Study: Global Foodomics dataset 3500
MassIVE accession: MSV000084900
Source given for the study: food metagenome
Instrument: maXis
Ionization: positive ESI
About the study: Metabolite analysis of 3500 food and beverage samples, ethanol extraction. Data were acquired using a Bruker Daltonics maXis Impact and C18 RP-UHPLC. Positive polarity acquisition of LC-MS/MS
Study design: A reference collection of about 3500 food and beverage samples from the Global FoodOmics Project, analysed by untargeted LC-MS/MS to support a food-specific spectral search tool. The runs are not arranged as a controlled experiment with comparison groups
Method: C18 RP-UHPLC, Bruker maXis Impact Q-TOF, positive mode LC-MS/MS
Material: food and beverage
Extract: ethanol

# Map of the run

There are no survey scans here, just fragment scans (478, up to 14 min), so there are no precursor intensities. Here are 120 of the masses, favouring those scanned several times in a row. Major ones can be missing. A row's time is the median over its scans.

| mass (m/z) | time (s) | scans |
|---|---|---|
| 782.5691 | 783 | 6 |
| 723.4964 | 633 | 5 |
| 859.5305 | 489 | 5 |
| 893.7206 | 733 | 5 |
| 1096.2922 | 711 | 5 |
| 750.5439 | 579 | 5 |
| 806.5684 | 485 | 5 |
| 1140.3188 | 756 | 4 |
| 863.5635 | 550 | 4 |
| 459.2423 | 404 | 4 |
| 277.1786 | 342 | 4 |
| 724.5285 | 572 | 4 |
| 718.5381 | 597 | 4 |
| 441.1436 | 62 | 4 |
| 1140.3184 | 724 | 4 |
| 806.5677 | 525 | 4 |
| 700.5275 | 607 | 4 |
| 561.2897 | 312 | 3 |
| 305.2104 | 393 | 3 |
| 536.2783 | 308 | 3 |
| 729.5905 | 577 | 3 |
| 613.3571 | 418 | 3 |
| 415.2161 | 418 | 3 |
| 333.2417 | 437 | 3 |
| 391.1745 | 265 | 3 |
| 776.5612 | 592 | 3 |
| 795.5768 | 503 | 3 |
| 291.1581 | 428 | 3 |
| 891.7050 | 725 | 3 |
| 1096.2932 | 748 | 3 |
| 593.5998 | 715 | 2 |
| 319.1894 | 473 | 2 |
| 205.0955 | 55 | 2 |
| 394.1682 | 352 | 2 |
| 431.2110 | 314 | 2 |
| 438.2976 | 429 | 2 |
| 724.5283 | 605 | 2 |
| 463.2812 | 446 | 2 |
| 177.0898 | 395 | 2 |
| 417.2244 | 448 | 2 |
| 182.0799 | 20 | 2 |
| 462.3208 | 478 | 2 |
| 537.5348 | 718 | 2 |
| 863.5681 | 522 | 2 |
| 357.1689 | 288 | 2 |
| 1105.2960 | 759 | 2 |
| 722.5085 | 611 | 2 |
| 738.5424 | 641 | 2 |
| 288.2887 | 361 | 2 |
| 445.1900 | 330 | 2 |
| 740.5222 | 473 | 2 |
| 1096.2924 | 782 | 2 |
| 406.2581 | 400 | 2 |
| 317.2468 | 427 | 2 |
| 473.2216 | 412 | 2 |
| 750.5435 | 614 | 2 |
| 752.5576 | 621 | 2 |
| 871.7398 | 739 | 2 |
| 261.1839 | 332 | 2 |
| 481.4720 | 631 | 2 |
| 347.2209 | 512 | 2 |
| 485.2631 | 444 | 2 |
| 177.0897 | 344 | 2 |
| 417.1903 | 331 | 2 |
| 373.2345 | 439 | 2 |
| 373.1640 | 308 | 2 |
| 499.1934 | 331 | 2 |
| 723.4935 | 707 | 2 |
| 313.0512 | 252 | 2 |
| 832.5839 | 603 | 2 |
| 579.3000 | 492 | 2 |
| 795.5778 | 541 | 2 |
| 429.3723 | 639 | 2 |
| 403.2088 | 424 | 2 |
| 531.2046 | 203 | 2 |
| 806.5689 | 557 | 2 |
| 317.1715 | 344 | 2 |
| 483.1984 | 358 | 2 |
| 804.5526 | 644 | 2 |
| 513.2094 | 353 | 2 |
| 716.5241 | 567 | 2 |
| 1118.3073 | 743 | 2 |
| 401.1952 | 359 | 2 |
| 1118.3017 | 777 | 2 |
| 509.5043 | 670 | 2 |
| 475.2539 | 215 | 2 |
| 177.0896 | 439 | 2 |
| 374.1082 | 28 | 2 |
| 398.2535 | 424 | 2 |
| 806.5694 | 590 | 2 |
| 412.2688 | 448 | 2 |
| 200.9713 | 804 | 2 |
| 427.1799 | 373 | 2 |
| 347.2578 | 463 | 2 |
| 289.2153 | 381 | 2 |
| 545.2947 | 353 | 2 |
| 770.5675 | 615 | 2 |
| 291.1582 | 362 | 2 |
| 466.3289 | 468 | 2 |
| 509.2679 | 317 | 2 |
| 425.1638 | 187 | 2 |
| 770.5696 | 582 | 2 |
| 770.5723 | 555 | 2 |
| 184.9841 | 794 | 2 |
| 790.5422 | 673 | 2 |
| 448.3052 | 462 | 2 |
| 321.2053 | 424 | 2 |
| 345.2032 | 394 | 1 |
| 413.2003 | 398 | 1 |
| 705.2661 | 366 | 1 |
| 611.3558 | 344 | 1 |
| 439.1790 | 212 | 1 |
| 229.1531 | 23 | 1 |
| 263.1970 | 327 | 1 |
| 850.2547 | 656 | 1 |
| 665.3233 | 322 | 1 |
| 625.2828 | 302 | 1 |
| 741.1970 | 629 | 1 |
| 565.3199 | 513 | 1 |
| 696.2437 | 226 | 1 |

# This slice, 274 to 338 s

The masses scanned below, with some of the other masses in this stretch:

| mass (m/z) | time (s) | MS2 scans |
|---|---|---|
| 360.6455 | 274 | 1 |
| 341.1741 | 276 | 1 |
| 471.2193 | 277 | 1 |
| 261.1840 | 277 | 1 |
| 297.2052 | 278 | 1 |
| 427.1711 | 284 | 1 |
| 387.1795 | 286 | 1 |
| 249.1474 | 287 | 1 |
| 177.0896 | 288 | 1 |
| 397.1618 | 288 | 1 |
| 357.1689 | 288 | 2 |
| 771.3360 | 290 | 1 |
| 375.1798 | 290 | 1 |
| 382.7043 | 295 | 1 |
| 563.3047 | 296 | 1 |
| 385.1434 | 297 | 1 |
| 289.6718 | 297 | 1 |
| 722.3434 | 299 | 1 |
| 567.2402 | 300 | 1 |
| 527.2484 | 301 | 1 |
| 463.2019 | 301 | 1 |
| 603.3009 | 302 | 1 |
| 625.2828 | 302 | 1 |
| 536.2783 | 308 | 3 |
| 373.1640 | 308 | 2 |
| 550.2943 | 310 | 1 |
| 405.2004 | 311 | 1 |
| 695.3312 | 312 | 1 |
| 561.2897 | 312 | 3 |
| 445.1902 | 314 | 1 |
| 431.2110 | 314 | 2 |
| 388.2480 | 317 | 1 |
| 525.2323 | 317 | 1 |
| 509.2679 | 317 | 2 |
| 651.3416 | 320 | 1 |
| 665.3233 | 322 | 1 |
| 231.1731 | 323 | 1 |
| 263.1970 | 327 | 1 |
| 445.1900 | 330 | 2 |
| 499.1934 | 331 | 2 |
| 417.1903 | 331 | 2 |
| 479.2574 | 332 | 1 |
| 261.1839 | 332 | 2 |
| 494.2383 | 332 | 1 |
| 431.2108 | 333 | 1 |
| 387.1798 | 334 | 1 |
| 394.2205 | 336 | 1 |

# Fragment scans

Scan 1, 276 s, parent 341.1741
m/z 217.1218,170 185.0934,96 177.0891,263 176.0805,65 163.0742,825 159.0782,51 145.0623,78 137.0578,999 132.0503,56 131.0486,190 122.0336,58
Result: Composition C21H25O4+; not identified further.
Annotated peaks:
131.0486 = C9H7O+
137.0578 = C8H9O2+
145.0623 = C10H9O+ (C11H16O3 lost)
159.0782 = C11H11O+ (C10H14O3 lost)
163.0742 = C10H11O2+ (C11H14O2 lost)
177.0891 = C11H13O2+ (C10H12O2 lost)
185.0934 = C13H13O+ (C8H12O3 lost)
217.1218 = C14H17O2+ (C7H8O2 lost)

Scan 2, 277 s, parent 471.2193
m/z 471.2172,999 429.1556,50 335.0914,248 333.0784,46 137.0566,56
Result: Ion C21H36NaO10+, likely [M+Na]+ of C21H36O10; structure open.
Annotated peaks:
137.0566 = C6H10NaO2+
471.2172 = C21H36NaO10+ precursor
Candidates for C21H36O10 [M+Na]+, with the chance of each:
Linalyl beta-vicianoside, C=CC(C)(CCC=C(C)C)OC1OC(COC2OCC(O)C(O)C2O)C(O)C(O)C1O 0.26
C=CC(C)(CCC=C(C)C)OC1OC(COC2OC(CO)C(O)C2O)C(O)C(O)C1O 0.10
CC(C)=CCCC(C)=CCOC1OC(COC2OC(CO)C(O)C2O)C(O)C(O)C1O 0.04
other 0.60

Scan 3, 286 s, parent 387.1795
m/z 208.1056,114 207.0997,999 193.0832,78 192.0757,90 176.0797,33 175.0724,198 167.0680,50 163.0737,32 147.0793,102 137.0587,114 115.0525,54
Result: Composition C22H27O6+; not identified further.
Annotated peaks:
115.0525 = C9H7+
137.0587 = C8H9O2+
147.0793 = C10H11O+
167.0680 = C9H11O3+
175.0724 = C11H11O2+
193.0832 = C11H13O3+ (C11H14O3 lost)
207.0997 = C12H15O3+ (C10H12O3 lost)

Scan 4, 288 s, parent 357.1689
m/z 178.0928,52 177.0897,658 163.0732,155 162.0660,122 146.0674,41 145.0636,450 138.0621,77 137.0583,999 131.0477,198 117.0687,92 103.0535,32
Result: [M+H-H2O]+ of C21H26O6, probably Hexahydrocurcumin, COc1cc(CCC(=O)CC(O)CCc2ccc(O)c(OC)c2)ccc1O. Class: Diarylheptanoids.
Annotated peaks:
117.0687 = C9H9+
131.0477 = C9H7O+
137.0583 = C8H9O2+
145.0636 = C10H9O+
163.0732 = C10H11O2+ (C11H14O3 lost)
177.0897 = C11H13O2+ (C10H12O3 lost)
Candidates, with the chance of each:
Hexahydrocurcumin, COc1cc(CCC(=O)CC(O)CCc2ccc(O)c(OC)c2)ccc1O as [M+H-H2O]+ 0.72
Gingerenone A, COc1cc(CCC=CC(=O)CCc2ccc(O)c(OC)c2)ccc1O as [M+H]+ 0.04
other 0.24

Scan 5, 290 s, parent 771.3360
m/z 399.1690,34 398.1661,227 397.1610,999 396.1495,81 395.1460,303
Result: Comes out with scan 4, and together they fit one molecule, C21H26O6, as [M+H-H2O]+ there and [2M+Na]+ here. [2M+Na]+ of C21H26O6; probably Hexahydrocurcumin, COc1cc(CCC(=O)CC(O)CCc2ccc(O)c(OC)c2)ccc1O or a near isomer. This ion alone may not settle the call.

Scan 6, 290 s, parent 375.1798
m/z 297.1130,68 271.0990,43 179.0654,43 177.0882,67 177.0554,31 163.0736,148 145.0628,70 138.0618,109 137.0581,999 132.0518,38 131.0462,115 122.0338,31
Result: Appears at about the same time as scan 4, and the two masses fit one molecule, C21H26O6, as [M+H-H2O]+ there and [M+H]+ here. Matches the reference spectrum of Hexahydrocurcumin. Formula C21H26O6, ion [M+H]+, structure COc1cc(CCC(=O)CC(O)CCc2ccc(O)c(OC)c2)ccc1O.
Annotated peaks:
137.0581 = C8H9O2+
145.0628 = C10H9O+
163.0736 = C10H11O2+
177.0882 = C11H13O2+ (C10H14O4 lost)

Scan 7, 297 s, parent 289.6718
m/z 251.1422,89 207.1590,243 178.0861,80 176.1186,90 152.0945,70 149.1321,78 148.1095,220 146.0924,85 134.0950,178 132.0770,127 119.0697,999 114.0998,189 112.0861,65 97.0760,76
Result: Unassigned.

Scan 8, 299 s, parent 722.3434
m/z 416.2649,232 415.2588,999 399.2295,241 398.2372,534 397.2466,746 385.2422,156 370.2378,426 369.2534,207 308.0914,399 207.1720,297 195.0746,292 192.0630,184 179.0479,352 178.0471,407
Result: Mass differences fit C12H20O10 to 398.2372.

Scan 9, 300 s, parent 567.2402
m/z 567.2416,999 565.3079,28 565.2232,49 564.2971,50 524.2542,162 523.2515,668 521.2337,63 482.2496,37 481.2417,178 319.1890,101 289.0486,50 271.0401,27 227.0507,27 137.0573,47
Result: Ion C26H40NaO12+, likely [M+Na]+ of C26H40O12; structure open.
Annotated peaks:
227.0507 = C8H12NaO6+
319.1890 = C19H27O4+
521.2337 = C25H38NaO10+ (CH2O2 lost)
523.2515 = C25H40NaO10+ (CO2 lost)
567.2416 = C26H40NaO12+ precursor

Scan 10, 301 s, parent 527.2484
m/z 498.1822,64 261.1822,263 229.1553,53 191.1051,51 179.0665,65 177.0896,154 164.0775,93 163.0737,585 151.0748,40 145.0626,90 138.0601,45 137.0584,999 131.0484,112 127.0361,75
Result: Composition C26H39O11+; not identified further.
Annotated peaks:
131.0484 = C9H7O+
137.0584 = C8H9O2+
145.0626 = C10H9O+
163.0737 = C10H11O2+
177.0896 = C11H13O2+
191.1051 = C12H15O2+
229.1553 = C16H21O+
261.1822 = C17H25O2+

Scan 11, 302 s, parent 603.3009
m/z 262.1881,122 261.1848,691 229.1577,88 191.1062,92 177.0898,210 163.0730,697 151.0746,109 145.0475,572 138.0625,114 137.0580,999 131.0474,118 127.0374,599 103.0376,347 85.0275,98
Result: Composition C29H47O13+; not identified further.
Annotated peaks:
85.0275 = C4H5O2+
103.0376 = C4H7O3+
127.0374 = C6H7O3+
131.0474 = C9H7O+
137.0580 = C8H9O2+
145.0475 = C6H9O4+
151.0746 = C9H11O2+
163.0730 = C10H11O2+
177.0898 = C11H13O2+
191.1062 = C12H15O2+
229.1577 = C16H21O+
261.1848 = C17H25O2+

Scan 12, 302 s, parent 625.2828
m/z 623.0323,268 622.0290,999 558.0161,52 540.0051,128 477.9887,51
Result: Composition C29H46NaO13+; not identified further. This ion alone may not settle the call. Much of the strong signal is not assigned to this ion.

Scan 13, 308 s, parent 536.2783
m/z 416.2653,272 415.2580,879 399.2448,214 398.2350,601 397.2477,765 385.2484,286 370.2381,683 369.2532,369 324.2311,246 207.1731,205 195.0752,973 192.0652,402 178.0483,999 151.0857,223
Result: Unassigned.

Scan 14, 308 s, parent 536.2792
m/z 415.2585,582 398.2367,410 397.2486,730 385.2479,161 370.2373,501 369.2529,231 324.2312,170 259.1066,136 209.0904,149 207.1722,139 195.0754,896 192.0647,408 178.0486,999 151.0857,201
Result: Unassigned.

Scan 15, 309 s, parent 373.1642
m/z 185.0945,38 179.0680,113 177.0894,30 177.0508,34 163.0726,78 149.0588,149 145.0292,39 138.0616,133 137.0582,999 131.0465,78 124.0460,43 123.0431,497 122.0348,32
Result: Ion C21H25O6+, likely [M+H]+ of C21H24O6; structure open.
Annotated peaks:
123.0431 = C7H7O2+
131.0465 = C9H7O+
137.0582 = C8H9O2+
149.0588 = C9H9O2+
163.0726 = C10H11O2+
179.0680 = C10H11O3+ (C11H14O3 lost)

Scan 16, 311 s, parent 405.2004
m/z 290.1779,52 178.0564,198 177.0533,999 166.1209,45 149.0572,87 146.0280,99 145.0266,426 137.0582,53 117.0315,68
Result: Tentative formulas, best first: C21H29N2O6+, score 0.38.

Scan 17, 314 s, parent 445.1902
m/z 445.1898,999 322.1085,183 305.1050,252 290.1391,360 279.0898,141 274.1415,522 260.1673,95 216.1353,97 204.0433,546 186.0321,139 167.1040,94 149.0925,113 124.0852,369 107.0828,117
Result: Tentative formulas, best first: C22H29N4O4S+, score 0.17.

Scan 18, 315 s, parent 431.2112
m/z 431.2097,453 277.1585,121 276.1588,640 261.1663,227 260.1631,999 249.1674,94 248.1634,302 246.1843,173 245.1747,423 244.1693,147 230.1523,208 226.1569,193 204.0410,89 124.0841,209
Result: Ion C22H31N4O3S+, likely [M+H]+ of C22H30N4O3S; structure open. A better scan would help confirm this.
Annotated peaks:
226.1569 = C16H20N+
230.1523 = C15H20NO+
245.1747 = C14H21N4+ (C8H10O3S lost)
431.2097 = C22H31N4O3S+ precursor

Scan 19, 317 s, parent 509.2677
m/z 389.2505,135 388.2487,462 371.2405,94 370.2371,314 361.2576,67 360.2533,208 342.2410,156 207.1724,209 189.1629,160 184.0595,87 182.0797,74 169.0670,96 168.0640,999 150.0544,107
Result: Tentative composition C25H42NaO9+. The call may need more than this one scan.

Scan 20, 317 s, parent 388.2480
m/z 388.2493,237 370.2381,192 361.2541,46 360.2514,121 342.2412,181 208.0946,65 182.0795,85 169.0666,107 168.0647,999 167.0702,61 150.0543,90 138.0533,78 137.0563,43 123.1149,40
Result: Ion C23H34NO4+, likely [M+H]+ of C23H33NO4; structure open.
Annotated peaks:
123.1149 = C9H15+
138.0533 = C7H8NO2+
150.0543 = C8H8NO2+
167.0702 = C9H11O3+
168.0647 = C8H10NO3+
182.0795 = C9H12NO3+
208.0946 = C11H14NO3+ (C12H20O lost)
342.2412 = C22H32NO2+ (CH2O2 lost)
360.2514 = C22H34NO3+ (CO lost)
370.2381 = C23H32NO3+ (H2O lost)
388.2493 = C23H34NO4+ precursor

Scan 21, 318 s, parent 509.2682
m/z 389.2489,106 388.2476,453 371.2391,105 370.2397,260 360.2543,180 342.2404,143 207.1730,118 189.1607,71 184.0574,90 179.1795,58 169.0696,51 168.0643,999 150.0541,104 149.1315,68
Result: Tentative composition C25H42NaO9+. The call may need more than this one scan.

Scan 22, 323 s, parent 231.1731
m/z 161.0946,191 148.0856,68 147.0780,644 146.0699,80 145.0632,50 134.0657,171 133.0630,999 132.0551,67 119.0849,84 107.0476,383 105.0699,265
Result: Composition C16H23O+; not identified further.
Annotated peaks:
105.0699 = C8H9+ (C8H14O lost)
107.0476 = C7H7O+ (C9H16 lost)
119.0849 = C9H11+ (C7H12O lost)
133.0630 = C9H9O+ (C7H14 lost)
145.0632 = C10H9O+ (C6H14 lost)
147.0780 = C10H11O+ (C6H12 lost)
161.0946 = C11H13O+ (C5H10 lost)

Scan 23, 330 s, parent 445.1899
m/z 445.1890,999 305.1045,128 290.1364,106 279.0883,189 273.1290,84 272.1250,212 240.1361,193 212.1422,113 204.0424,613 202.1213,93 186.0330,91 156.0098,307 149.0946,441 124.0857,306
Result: Tentative formulas, best first: C22H29N4O4S+, score 0.31; C23H30N2O5P+, score 0.16.

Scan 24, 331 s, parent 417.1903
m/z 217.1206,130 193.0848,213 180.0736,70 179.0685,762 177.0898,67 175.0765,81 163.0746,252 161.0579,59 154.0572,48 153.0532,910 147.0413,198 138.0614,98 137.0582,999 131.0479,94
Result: Composition C23H29O7+; not identified further. Class: Diarylheptanoids.
Annotated peaks:
131.0479 = C9H7O+
137.0582 = C8H9O2+
147.0413 = C9H7O2+
153.0532 = C8H9O3+
161.0579 = C10H9O2+
163.0746 = C10H11O2+
177.0898 = C11H13O2+
179.0685 = C10H11O3+
193.0848 = C11H13O3+
217.1206 = C14H17O2+

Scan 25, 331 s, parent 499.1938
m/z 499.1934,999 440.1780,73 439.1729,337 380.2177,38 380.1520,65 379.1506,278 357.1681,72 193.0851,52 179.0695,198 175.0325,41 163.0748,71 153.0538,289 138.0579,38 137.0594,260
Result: [M+Na]+ of C25H32O9; best candidate, uncertain: COc1cc(CCC(CC(CCc2cc(O)c(O)c(OC)c2)OC(C)=O)OC(C)=O)ccc1O. Class: Diarylheptanoids.
Annotated peaks:
137.0594 = C8H9O2+
153.0538 = C8H9O3+
163.0748 = C10H11O2+
179.0695 = C10H11O3+
193.0851 = C11H13O3+
357.1681 = C21H25O5+ (C4H7NaO4 lost)
499.1934 = C25H32NaO9+ precursor
Candidates for C25H32O9 [M+Na]+, with the chance of each:
COc1cc(CCC(CC(CCc2cc(O)c(O)c(OC)c2)OC(C)=O)OC(C)=O)ccc1O 0.56
other 0.44

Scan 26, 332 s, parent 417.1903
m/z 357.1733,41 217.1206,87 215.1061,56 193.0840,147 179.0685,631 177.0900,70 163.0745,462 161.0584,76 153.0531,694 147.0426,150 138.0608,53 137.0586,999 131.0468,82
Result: Composition C23H29O7+; not identified further. Class: Diarylheptanoids.
Annotated peaks:
131.0468 = C9H7O+
137.0586 = C8H9O2+
147.0426 = C9H7O2+
153.0531 = C8H9O3+
161.0584 = C10H9O2+
163.0745 = C10H11O2+
177.0900 = C11H13O2+
179.0685 = C10H11O3+
193.0840 = C11H13O3+
215.1061 = C14H15O2+
217.1206 = C14H17O2+

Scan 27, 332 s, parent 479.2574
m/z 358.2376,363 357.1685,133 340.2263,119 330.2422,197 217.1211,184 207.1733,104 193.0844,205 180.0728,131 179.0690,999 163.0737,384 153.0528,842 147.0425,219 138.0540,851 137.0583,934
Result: Tentative formulas, best first: C25H39N2O5S+, score 0.08.

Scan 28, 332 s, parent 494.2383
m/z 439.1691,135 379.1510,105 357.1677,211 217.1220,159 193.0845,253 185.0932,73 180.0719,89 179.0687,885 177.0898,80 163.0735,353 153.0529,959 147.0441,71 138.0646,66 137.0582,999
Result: Elutes with scan 25, and together they fit one molecule, C25H32O9, as [M+Na]+ there and [M+NH4]+ here. [M+NH4]+ of C25H32O9; a weak lead is COc1cc(CCC(CC(CCc2cc(O)c(O)c(OC)c2)OC(C)=O)OC(C)=O)ccc1O or something close to it. Class: Diarylheptanoids.
Annotated peaks:
137.0582 = C8H9O2+
147.0441 = C9H7O2+
153.0529 = C8H9O3+
163.0735 = C10H11O2+
177.0898 = C11H13O2+
179.0687 = C10H11O3+
185.0932 = C13H13O+
193.0845 = C11H13O3+
217.1220 = C14H17O2+
357.1677 = C21H25O5+ (C4H11NO4 lost)
379.1510 = C23H23O5+
Candidates for C25H32O9 [M+NH4]+, with the chance of each:
COc1cc(CCC(CC(CCc2cc(O)c(O)c(OC)c2)OC(C)=O)OC(C)=O)ccc1O 0.39
other 0.61

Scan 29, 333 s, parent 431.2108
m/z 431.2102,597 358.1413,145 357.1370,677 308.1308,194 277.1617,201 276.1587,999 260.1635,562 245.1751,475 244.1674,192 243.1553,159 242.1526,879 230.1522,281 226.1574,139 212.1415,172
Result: Ion C22H31N4O3S+, likely [M+H]+ of C22H30N4O3S; structure open.
Annotated peaks:
212.1415 = C15H18N+
226.1574 = C16H20N+
230.1522 = C15H20NO+
242.1526 = C16H20NO+ (C6H11N3O2S lost)
244.1674 = C16H22NO+ (C6H9N3O2S lost)
308.1308 = C16H22NO3S+ (C6H9N3 lost)
357.1370 = C18H21N4O2S+ (C4H10O lost)
431.2102 = C22H31N4O3S+ precursor

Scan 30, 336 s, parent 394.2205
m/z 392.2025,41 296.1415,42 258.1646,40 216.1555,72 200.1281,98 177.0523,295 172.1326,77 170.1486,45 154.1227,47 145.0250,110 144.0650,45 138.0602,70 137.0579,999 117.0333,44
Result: Tentative composition C21H32NO6+.
Annotated peaks:
117.0333 = C8H5O+
137.0579 = C8H9O2+
144.0650 = C6H10NO3+
154.1227 = C9H16NO+
172.1326 = C9H18NO2+
177.0523 = C10H9O3+
200.1281 = C10H18NO3+ (C11H14O3 lost)
216.1555 = C11H22NO3+ (C10H10O3 lost)

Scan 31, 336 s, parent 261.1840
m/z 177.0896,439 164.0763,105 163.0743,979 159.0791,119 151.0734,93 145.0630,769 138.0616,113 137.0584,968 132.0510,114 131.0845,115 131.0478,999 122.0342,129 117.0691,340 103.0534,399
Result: [M+H-H2O]+ of C17H26O3; a weak lead is Paradol, CCCCCCCC(=O)CCc1ccc(O)c(OC)c1 or something close to it. Class: Phenols.
Annotated peaks:
103.0534 = C8H7+ (C9H18O2 lost)
117.0691 = C9H9+ (C8H16O2 lost)
131.0478 = C9H7O+ (C8H18O lost)
131.0845 = C10H11+ (C7H14O2 lost)
137.0584 = C8H9O2+ (C9H16 lost)
145.0630 = C10H9O+ (C7H16O lost)
151.0734 = C9H11O2+ (C8H14 lost)
159.0791 = C11H11O+ (C6H14O lost)
163.0743 = C10H11O2+ (C7H14 lost)
177.0896 = C11H13O2+ (C6H12 lost)
Candidates for C17H26O3 [M+H-H2O]+, with the chance of each:
Paradol, CCCCCCCC(=O)CCc1ccc(O)c(OC)c1 0.50
other 0.50

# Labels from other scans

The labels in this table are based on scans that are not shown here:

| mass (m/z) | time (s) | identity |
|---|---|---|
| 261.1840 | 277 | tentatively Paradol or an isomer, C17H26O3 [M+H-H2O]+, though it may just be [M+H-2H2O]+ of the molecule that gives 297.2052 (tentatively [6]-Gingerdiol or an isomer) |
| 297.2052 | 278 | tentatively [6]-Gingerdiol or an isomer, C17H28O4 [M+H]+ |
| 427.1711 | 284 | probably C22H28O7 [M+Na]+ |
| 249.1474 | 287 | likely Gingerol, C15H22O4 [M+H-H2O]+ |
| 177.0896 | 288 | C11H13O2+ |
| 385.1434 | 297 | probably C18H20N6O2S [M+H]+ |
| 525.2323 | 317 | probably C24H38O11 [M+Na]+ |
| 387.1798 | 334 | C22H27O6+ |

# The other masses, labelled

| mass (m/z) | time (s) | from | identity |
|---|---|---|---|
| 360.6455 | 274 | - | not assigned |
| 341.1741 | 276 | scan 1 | C21H25O4+ |
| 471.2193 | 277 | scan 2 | probably C21H36O10 [M+Na]+ |
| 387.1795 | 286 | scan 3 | C22H27O6+ |
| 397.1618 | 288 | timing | probably [M+Na]+ of the molecule that gives 375.1798 (putatively Hexahydrocurcumin) |
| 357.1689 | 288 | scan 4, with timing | probably [M+H-H2O]+ of the molecule that gives 375.1798 (putatively Hexahydrocurcumin) |
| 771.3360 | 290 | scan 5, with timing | probably [2M+Na]+ of the molecule that gives 375.1798 (putatively Hexahydrocurcumin) |
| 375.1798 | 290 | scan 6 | putatively Hexahydrocurcumin, C21H26O6 [M+H]+ |
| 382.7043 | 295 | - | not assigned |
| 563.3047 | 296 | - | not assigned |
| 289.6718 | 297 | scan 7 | not assigned |
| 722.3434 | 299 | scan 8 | not assigned |
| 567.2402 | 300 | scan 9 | probably C26H40O12 [M+Na]+ |
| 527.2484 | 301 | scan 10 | C26H39O11+ |
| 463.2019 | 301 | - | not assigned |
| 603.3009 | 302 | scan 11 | C29H47O13+ |
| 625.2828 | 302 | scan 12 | probably C29H46NaO13+ (the spectrum may be mixed) |
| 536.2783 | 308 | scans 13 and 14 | not assigned |
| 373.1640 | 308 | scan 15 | probably C21H24O6 [M+H]+ |
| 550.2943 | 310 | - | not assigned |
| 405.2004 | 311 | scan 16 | not assigned |
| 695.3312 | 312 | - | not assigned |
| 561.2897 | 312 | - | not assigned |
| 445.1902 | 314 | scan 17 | not assigned |
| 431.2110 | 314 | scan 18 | probably C22H30N4O3S [M+H]+ |
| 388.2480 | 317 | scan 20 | probably C23H33NO4 [M+H]+ |
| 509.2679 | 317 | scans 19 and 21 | tentatively C25H42NaO9+ |
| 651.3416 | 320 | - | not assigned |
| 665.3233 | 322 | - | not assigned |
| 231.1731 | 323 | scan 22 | C16H23O+ |
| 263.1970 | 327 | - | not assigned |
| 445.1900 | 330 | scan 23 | not assigned |
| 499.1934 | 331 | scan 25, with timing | probably [M+Na]+ of the molecule that gives 494.2383 (C25H32O9) |
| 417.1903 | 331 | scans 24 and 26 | C23H29O7+ |
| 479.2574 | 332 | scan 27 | not assigned |
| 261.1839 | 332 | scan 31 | tentatively Paradol or an isomer, C17H26O3 [M+H-H2O]+ |
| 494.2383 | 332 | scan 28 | tentatively COc1cc(CCC(CC(CCc2cc(O)c(O)c(OC)c2)OC(C)=O)OC(C)=O)ccc1O or an isomer, C25H32O9 [M+NH4]+ |
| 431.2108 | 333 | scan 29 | probably C22H30N4O3S [M+H]+ |
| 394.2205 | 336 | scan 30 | tentatively C21H32NO6+ |

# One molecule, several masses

- At 290 s, 4 masses probably come from one molecule, putatively Hexahydrocurcumin (C21H26O6): 375.1798 [M+H]+, 397.1618 [M+Na]+, 357.1689 [M+H-H2O]+ and 771.3360 [2M+Na]+.
- At 332 s, 2 masses probably come from one molecule, tentatively COc1cc(CCC(CC(CCc2cc(O)c(O)c(OC)c2)OC(C)=O)OC(C)=O)ccc1O or an isomer (C25H32O9): 494.2383 [M+NH4]+ and 499.1934 [M+Na]+.